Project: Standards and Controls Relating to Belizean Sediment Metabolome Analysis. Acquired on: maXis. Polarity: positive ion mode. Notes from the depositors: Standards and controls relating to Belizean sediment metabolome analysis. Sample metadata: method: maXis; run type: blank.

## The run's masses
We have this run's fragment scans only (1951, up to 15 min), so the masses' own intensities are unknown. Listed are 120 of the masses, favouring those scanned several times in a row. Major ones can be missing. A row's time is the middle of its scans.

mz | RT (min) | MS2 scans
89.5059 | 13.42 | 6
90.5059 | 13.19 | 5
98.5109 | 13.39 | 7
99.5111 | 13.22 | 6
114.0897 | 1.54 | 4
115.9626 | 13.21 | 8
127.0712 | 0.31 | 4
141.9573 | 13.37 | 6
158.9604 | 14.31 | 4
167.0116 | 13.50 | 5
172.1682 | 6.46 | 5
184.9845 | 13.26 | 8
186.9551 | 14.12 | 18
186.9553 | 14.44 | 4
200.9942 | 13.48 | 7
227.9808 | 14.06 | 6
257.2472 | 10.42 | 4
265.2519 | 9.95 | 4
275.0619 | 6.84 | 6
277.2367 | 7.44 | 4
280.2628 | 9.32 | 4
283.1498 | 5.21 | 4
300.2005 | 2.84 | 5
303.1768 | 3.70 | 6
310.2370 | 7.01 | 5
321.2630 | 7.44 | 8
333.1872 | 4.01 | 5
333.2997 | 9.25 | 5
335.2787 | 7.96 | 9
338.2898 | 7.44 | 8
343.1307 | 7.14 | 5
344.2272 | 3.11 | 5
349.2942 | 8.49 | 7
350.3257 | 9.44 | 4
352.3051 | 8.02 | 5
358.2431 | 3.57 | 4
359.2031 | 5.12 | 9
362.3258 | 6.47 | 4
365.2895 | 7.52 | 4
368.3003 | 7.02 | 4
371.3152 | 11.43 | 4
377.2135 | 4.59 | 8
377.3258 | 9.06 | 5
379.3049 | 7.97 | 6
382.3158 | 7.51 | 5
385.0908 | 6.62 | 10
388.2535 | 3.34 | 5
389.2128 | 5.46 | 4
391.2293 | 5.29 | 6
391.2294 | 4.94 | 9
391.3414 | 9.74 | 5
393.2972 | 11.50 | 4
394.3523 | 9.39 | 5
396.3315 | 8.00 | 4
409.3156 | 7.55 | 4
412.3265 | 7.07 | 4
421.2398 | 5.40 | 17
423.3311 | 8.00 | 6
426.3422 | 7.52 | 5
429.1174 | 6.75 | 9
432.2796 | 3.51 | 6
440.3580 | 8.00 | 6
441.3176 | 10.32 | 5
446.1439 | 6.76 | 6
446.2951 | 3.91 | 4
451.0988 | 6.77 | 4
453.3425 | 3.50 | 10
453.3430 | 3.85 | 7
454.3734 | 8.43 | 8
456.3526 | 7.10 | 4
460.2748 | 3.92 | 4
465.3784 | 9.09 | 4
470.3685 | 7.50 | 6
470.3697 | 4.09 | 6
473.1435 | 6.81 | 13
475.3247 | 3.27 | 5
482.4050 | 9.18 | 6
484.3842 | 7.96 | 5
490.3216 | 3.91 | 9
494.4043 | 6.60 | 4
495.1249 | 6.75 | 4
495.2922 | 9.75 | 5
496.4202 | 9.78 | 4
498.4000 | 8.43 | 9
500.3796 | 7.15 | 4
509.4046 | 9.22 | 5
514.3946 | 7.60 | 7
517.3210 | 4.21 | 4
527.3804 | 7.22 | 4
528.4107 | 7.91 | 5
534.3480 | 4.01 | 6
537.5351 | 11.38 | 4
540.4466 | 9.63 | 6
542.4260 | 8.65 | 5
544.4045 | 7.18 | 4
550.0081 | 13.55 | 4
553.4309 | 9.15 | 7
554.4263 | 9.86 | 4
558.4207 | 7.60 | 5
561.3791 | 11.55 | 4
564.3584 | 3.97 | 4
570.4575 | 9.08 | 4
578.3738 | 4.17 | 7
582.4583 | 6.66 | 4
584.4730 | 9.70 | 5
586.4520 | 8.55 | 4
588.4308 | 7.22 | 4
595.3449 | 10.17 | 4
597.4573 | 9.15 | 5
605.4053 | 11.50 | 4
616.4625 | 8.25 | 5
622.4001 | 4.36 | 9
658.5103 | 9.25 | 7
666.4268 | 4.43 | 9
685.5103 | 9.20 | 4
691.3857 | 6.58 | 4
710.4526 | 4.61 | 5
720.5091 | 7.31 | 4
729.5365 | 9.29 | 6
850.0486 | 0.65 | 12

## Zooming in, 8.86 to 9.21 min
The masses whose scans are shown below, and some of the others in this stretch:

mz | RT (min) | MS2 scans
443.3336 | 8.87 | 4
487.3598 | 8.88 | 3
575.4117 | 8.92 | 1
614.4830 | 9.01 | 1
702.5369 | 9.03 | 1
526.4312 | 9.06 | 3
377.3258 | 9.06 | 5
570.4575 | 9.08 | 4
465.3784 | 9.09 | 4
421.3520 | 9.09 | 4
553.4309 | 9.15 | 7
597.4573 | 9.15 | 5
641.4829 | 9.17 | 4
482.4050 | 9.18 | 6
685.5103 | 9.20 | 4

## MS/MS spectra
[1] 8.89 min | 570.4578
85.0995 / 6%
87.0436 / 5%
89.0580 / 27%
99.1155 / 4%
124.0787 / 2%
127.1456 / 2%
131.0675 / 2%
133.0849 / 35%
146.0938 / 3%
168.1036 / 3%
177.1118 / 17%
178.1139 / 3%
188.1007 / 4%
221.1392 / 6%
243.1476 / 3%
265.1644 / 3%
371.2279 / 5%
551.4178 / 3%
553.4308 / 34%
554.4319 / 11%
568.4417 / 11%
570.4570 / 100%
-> Fragments with one fitting formula: 133.0849 C6H13O3+, 99.1155 C7H15+, 87.0436 C4H7O2+.

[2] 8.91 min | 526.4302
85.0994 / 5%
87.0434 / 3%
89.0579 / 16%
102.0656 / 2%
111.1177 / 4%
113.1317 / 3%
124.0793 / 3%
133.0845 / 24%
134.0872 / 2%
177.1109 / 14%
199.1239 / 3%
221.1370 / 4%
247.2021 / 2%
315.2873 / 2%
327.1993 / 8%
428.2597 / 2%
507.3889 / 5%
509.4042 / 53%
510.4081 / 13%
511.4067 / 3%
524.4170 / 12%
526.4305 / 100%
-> Best ion formula, uncertain: C27H60NO8+. Another ion of the same compound would help confirm this.

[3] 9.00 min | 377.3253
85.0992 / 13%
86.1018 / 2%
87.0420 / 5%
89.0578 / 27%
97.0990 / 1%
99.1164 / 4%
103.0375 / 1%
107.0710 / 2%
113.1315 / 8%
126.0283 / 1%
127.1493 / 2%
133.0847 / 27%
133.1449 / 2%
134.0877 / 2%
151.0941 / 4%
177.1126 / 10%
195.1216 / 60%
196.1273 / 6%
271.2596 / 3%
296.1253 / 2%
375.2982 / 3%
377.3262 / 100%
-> Fragments with one fitting formula: 113.1315 C8H17+, 99.1164 C7H15+.

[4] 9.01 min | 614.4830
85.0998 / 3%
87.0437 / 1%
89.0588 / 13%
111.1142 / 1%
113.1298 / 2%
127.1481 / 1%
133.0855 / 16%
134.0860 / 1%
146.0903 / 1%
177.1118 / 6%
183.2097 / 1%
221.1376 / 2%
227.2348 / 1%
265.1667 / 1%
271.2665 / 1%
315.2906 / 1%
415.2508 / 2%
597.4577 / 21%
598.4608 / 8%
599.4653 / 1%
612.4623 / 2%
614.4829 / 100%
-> Best ion formula, uncertain: C31H68NO10+. Another ion of the same compound would help confirm this.
Peaks: 85.0998 = C6H13+; 87.0437 = C4H7O2+; 89.0588 = C4H9O2+; 127.1481 = C9H19+; 133.0855 = C6H13O3+; 183.2097 = C13H27+; 221.1376 = C10H21O5+; 415.2508 = C18H39O10+; 614.4829 = C31H68NO10+ precursor

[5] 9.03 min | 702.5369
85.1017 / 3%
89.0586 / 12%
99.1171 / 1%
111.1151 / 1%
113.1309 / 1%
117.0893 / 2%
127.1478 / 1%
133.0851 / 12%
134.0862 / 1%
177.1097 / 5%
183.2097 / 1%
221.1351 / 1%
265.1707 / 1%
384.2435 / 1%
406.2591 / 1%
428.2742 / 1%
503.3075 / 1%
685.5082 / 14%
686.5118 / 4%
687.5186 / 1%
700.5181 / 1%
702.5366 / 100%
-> Precursor loses NH3 to 685.5082. Fragments with one fitting formula: 133.0851 C6H13O3+, 127.1478 C9H19+, 89.0586 C4H9O2+.

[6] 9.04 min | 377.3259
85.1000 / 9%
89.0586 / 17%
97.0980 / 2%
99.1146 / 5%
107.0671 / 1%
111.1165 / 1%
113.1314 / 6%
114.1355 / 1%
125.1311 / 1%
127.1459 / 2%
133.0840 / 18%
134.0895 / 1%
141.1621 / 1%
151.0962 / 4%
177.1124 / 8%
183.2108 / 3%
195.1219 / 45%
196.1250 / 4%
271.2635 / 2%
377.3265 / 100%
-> Fragments with one fitting formula: 113.1314 C8H17+, 89.0586 C4H9O2+, 85.1000 C6H13+.

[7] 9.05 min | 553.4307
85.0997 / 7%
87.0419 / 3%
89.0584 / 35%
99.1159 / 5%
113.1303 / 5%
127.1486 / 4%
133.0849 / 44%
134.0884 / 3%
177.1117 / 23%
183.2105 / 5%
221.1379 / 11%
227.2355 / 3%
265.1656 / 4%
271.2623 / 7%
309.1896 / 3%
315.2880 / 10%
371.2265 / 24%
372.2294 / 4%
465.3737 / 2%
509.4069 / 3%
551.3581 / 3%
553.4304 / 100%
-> Likely formula C29H60O9 ([M+H]+, ion C29H61O9+).
Candidates for C29H60O9 [M+H]+, with the chance of each: 0.36 CCCCCCCCCCCCCOCCOCCOCCOCCOCCOCCOCCOCCO; 0.05 CC(C)CCCCCCCCCCOCCOCCOCCOCCOCCOCCOCCOCCO; 0.59 other
Peaks: 85.0997 = C6H13+; 89.0584 = C4H9O2+; 99.1159 = C7H15+; 133.0849 = C6H13O3+; 227.2355 = C15H31O+; 271.2623 = C17H35O2+; 309.1896 = C14H29O7+; 315.2880 = C19H39O3+; 371.2265 = C16H35O9+; 465.3737 = C25H53O7+; 553.4304 = C29H61O9+ precursor

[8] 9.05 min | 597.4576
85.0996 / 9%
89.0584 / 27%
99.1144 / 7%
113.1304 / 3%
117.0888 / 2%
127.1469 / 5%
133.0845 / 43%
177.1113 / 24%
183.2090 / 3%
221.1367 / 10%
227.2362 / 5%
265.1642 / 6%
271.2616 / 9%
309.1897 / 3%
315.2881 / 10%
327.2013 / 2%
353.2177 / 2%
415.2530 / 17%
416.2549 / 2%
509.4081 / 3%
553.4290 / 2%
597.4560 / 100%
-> Likely formula C31H64O10 ([M+H]+, ion C31H65O10+).
Candidates for C31H64O10 [M+H]+, with the chance of each: 0.35 CCCCCCCCCCCCCOCCOCCOCCOCCOCCOCCOCCOCCOCCO; 0.04 CCCCCCCCCCC(C)COCCOCCOCCOCCOCCOCCOCCOCCOCCO; 0.04 CC(C)CCCCCCCCCCOCCOCCOCCOCCOCCOCCOCCOCCOCCO; 0.03 CCCCCCCC(CCCCC)OCCOCCOCCOCCOCCOCCOCCOCCOCCO; 0.54 other
Peaks: 85.0996 = C6H13+; 89.0584 = C4H9O2+; 127.1469 = C9H19+; 133.0845 = C6H13O3+; 183.2090 = C13H27+; 221.1367 = C10H21O5+; 227.2362 = C15H31O+; 271.2616 = C17H35O2+; 309.1897 = C14H29O7+; 315.2881 = C19H39O3+; 553.4290 = C29H61O9+; 597.4560 = C31H65O10+ precursor

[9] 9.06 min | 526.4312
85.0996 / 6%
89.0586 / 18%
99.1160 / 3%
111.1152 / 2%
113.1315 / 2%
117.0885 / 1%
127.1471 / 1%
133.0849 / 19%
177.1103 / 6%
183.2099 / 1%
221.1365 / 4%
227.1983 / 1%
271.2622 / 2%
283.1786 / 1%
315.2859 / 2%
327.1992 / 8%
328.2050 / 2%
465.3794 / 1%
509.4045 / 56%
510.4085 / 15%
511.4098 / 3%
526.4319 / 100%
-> Fragments with one fitting formula: 133.0849 C6H13O3+, 89.0586 C4H9O2+.

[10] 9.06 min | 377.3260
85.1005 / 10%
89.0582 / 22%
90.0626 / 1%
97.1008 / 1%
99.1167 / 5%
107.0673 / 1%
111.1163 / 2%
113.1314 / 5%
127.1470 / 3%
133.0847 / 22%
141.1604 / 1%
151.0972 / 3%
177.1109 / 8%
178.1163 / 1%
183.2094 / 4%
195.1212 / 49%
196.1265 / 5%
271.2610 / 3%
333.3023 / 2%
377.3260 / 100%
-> Fragments with one fitting formula: 133.0847 C6H13O3+, 127.1470 C9H19+, 113.1314 C8H17+, 99.1167 C7H15+, 85.1005 C6H13+.

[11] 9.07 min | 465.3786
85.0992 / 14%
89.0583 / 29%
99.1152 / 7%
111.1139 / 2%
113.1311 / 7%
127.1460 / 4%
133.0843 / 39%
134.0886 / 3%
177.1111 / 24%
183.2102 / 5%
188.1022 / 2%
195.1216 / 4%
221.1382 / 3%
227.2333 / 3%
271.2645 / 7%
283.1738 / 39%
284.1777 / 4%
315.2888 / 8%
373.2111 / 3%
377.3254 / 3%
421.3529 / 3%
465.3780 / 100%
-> Likely formula C25H52O7 ([M+H]+, ion C25H53O7+).
Candidates for C25H52O7 [M+H]+, with the chance of each: 0.34 CCCCCCCCCCCCCOCCOCCOCCOCCOCCOCCO; 0.13 CC(C)CCCCCCCCCCOCCOCCOCCOCCOCCOCCO; 0.53 other
Peaks: 99.1152 = C7H15+; 113.1311 = C8H17+; 183.2102 = C13H27+; 195.1216 = C8H19O5+; 283.1738 = C12H27O7+; 465.3780 = C25H53O7+ precursor

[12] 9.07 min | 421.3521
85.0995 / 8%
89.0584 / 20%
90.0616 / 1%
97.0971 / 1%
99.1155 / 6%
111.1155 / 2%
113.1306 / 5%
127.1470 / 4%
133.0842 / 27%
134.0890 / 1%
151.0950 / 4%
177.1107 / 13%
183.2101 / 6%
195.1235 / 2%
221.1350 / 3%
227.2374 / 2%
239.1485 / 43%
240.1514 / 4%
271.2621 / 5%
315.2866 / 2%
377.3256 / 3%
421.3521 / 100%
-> Fragments with one fitting formula: 127.1470 C9H19+, 111.1155 C8H15+, 99.1155 C7H15+, 89.0584 C4H9O2+.

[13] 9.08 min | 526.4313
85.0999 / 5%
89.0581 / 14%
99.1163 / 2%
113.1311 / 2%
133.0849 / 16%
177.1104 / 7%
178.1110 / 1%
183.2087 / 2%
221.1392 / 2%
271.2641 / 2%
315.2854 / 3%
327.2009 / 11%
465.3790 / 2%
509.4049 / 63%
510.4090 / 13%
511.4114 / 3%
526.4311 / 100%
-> Fragments with one fitting formula: 133.0849 C6H13O3+, 85.0999 C6H13+.

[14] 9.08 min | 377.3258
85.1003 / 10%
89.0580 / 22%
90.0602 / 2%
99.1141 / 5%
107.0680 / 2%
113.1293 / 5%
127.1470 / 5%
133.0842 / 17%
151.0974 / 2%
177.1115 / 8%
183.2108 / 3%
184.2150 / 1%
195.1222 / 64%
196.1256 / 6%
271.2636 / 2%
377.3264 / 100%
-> Fragments with one fitting formula: 127.1470 C9H19+, 85.1003 C6H13+.

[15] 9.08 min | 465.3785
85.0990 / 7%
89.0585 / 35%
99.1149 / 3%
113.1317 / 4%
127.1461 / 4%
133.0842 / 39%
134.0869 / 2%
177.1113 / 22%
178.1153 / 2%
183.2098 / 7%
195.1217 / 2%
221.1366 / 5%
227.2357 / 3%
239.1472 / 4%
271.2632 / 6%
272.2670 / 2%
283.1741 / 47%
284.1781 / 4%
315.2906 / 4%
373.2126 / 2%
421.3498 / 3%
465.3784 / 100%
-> Fragments with one fitting formula: 113.1317 C8H17+, 89.0585 C4H9O2+.

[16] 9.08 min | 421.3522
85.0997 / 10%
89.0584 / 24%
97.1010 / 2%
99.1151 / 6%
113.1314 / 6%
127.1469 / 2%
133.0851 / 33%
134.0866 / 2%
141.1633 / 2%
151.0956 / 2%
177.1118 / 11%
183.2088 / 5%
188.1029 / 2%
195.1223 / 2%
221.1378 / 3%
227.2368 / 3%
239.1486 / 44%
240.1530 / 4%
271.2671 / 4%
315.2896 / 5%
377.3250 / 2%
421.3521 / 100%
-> Fragments with one fitting formula: 133.0851 C6H13O3+, 127.1469 C9H19+, 113.1314 C8H17+, 89.0584 C4H9O2+.

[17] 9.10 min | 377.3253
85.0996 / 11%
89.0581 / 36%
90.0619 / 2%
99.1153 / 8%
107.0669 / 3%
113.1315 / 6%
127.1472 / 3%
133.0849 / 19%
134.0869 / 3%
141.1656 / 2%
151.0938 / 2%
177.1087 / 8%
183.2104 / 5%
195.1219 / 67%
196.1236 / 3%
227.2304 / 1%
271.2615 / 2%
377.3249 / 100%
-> Likely formula C21H44O5 ([M+H]+, ion C21H45O5+). This scan alone may not settle the call.
Peaks: 99.1153 = C7H15+; 113.1315 = C8H17+; 127.1472 = C9H19+; 183.2104 = C13H27+; 195.1219 = C8H19O5+; 377.3249 = C21H45O5+ precursor

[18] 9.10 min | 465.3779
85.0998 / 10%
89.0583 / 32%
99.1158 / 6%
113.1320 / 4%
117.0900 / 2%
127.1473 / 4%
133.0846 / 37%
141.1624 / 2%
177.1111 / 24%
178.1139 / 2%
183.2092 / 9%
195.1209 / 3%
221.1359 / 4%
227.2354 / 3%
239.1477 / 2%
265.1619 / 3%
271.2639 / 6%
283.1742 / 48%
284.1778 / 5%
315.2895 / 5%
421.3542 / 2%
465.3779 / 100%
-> Likely formula C25H52O7 ([M+H]+, ion C25H53O7+).
Candidates for C25H52O7 [M+H]+, with the chance of each: 0.34 CCCCCCCCCCCCCOCCOCCOCCOCCOCCOCCO; 0.13 CC(C)CCCCCCCCCCOCCOCCOCCOCCOCCOCCO; 0.53 other
Peaks: 85.0998 = C6H13+; 99.1158 = C7H15+; 113.1320 = C8H17+; 117.0900 = C6H13O2+; 127.1473 = C9H19+; 141.1624 = C10H21+; 183.2092 = C13H27+; 195.1209 = C8H19O5+; 227.2354 = C15H31O+; 239.1477 = C10H23O6+; 265.1619 = C12H25O6+; 283.1742 = C12H27O7+; 465.3779 = C25H53O7+ precursor

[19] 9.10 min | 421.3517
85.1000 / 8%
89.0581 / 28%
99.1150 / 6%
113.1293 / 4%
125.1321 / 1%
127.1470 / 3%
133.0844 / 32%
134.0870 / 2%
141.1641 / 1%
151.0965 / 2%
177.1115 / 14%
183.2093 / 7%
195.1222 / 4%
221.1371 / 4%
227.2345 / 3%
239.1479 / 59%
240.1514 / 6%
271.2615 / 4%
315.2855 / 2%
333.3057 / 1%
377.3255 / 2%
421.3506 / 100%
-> Likely formula C23H48O6 ([M+H]+, ion C23H49O6+).
Candidates for C23H48O6 [M+H]+, with the chance of each: 0.46 2-[2-[2-[2-(2-tridecoxyethoxy)ethoxy]ethoxy]ethoxy]ethanol, CCCCCCCCCCCCCOCCOCCOCCOCCOCCO; 0.04 CC(C)CC(C)CC(C)CC(C)COCCOCCOCCOCCOCCO; 0.03 CC(C)CC(C)CCCC(C)CCOCCOCCOCCOCCOCCO; 0.47 other
Peaks: 85.1000 = C6H13+; 127.1470 = C9H19+; 183.2093 = C13H27+; 195.1222 = C8H19O5+; 227.2345 = C15H31O+; 239.1479 = C10H23O6+; 271.2615 = C17H35O2+; 421.3506 = C23H49O6+ precursor

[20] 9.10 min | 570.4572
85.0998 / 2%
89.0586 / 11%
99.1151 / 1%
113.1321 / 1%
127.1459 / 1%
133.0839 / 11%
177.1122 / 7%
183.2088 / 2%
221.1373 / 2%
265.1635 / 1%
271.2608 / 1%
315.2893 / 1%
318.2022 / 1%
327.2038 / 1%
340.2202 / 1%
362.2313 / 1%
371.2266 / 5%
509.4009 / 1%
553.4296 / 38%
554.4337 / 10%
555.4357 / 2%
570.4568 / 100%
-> Appears at about the same time as scan 7, and together they fit one molecule, C29H60O9, as [M+H]+ there and [M+NH4]+ here. That would make the ion C29H64NO9+.
Candidates for C29H60O9 [M+NH4]+, with the chance of each: 0.33 CCCCCCCCCCCCCOCCOCCOCCOCCOCCOCCOCCOCCO; 0.07 CC(C)CCCCCCCCCCOCCOCCOCCOCCOCCOCCOCCOCCO; 0.60 other
Peaks: 85.0998 = C6H13+; 89.0586 = C4H9O2+; 183.2088 = C13H27+; 221.1373 = C10H21O5+; 371.2266 = C16H35O9+; 553.4296 = C29H61O9+; 570.4568 = C29H64NO9+ precursor

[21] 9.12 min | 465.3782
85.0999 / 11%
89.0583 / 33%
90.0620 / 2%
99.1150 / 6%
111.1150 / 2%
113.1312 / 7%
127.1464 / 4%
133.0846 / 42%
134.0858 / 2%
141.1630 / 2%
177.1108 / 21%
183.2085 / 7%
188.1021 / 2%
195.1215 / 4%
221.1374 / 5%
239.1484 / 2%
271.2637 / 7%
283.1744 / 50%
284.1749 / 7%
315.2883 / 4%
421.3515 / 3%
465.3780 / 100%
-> Likely formula C25H52O7 ([M+H]+, ion C25H53O7+).
Candidates for C25H52O7 [M+H]+, with the chance of each: 0.34 CCCCCCCCCCCCCOCCOCCOCCOCCOCCOCCO; 0.13 CC(C)CCCCCCCCCCOCCOCCOCCOCCOCCOCCO; 0.53 other
Peaks: 85.0999 = C6H13+; 113.1312 = C8H17+; 127.1464 = C9H19+; 141.1630 = C10H21+; 183.2085 = C13H27+; 195.1215 = C8H19O5+; 315.2883 = C19H39O3+; 465.3780 = C25H53O7+ precursor

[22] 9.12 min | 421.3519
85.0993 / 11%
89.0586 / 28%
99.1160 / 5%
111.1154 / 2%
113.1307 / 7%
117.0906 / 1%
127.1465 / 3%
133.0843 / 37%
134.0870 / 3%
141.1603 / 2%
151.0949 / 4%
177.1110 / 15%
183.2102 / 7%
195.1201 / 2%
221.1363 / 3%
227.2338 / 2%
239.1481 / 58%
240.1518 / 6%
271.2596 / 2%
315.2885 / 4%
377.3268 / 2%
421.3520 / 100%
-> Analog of Laureth-5 (CCCCCCCCCCCCOCCOCCOCCOCCOCCO); mass difference +14.0157, +CH2. Likely C23H48O6, observed as [M+H]+. Likely change: one more CH2 (methylated form or homolog). The scaffold is a hypothesis.
Peaks: 99.1160 = C7H15+; 111.1154 = C8H15+; 113.1307 = C8H17+; 117.0906 = C6H13O2+; 127.1465 = C9H19+; 151.0949 = C6H15O4+; 183.2102 = C13H27+; 239.1481 = C10H23O6+; 421.3520 = C23H49O6+ precursor

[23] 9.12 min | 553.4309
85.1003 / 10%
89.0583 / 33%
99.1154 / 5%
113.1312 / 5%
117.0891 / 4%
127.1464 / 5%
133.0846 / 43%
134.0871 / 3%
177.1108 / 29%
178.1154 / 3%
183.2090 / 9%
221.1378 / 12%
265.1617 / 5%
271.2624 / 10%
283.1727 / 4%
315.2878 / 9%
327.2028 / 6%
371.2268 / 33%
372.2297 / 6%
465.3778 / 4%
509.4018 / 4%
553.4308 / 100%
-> Fragments with one fitting formula: 113.1312 C8H17+, 85.1003 C6H13+.

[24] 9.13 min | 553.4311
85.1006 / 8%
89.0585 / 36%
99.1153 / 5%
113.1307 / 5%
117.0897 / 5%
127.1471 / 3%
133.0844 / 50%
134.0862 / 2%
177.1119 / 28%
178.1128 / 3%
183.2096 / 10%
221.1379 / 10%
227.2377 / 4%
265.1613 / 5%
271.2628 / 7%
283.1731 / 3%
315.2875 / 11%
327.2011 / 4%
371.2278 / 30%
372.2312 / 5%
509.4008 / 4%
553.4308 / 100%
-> Fragments with one fitting formula: 127.1471 C9H19+, 89.0585 C4H9O2+, 85.1006 C6H13+.

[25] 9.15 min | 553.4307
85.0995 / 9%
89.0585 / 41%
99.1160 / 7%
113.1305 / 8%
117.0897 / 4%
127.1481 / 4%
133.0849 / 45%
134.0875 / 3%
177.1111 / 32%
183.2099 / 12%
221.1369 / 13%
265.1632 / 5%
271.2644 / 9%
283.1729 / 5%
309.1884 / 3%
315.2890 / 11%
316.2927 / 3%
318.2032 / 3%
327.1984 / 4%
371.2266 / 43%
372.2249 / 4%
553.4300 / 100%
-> Likely formula C29H60O9 ([M+H]+, ion C29H61O9+).
Candidates for C29H60O9 [M+H]+, with the chance of each: 0.36 CCCCCCCCCCCCCOCCOCCOCCOCCOCCOCCOCCOCCO; 0.05 CC(C)CCCCCCCCCCOCCOCCOCCOCCOCCOCCOCCOCCO; 0.59 other
Peaks: 89.0585 = C4H9O2+; 99.1160 = C7H15+; 117.0897 = C6H13O2+; 127.1481 = C9H19+; 133.0849 = C6H13O3+; 183.2099 = C13H27+; 221.1369 = C10H21O5+; 265.1632 = C12H25O6+; 283.1729 = C12H27O7+; 309.1884 = C14H29O7+; 327.1984 = C14H31O8+; 371.2266 = C16H35O9+; 553.4300 = C29H61O9+ precursor

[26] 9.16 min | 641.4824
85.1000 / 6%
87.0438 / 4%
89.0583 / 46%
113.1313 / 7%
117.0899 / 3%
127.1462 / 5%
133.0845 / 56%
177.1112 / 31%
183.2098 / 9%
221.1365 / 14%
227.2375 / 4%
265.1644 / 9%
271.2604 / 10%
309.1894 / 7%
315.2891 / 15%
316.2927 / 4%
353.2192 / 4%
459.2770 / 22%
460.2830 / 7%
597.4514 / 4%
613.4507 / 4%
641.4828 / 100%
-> Fragments with one fitting formula: 113.1313 C8H17+, 87.0438 C4H7O2+, 85.1000 C6H13+.

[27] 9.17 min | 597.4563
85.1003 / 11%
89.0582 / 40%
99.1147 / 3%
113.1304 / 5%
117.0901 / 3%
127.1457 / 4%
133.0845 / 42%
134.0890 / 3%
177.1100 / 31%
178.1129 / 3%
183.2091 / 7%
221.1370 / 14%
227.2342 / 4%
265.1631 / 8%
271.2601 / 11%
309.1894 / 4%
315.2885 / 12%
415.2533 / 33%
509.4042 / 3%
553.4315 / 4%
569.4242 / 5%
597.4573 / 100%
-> Precursor loses C2H4 to 569.4242. Fragments with one fitting formula: 117.0901 C6H13O2+, 85.1003 C6H13+.

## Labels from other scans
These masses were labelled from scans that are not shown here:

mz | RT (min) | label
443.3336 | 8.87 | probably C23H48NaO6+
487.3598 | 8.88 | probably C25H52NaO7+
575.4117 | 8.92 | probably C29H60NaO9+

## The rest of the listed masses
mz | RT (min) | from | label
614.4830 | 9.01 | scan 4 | tentatively C31H68NO10+, in a PEG-type series, so probably a contaminant
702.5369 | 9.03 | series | probably a PEG-type polymer or detergent, one of a series with steps of C2H4O
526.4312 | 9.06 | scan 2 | tentatively C27H60NO8+, in a PEG-type series, so probably a contaminant
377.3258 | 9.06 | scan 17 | probably C21H44O5 [M+H]+, in a PEG-type series, so probably a contaminant
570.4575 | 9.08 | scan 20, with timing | probably [M+NH4]+ of the molecule that gives 553.4309 (C29H60O9), in a PEG-type series, so probably a contaminant
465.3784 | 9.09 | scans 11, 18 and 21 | probably C25H52O7 [M+H]+, in a PEG-type series, so probably a contaminant
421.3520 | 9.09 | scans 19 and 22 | probably C23H48O6 [M+H]+, in a PEG-type series, so probably a contaminant
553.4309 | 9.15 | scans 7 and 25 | probably C29H60O9 [M+H]+, in a PEG-type series, so probably a contaminant
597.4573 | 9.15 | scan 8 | probably C31H64O10 [M+H]+, in a PEG-type series, so probably a contaminant
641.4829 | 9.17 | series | probably a PEG-type polymer or detergent, one of a series with steps of C2H4O
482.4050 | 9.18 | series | probably a PEG-type polymer or detergent, one of a series with steps of C2H4O
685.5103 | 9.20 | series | probably a PEG-type polymer or detergent, one of a series with steps of C2H4O

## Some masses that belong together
- At 9.15 min, 2 masses probably come from one molecule, C29H60O9, in a PEG-type series, so probably a contaminant: 553.4309 [M+H]+ and 570.4575 [M+NH4]+.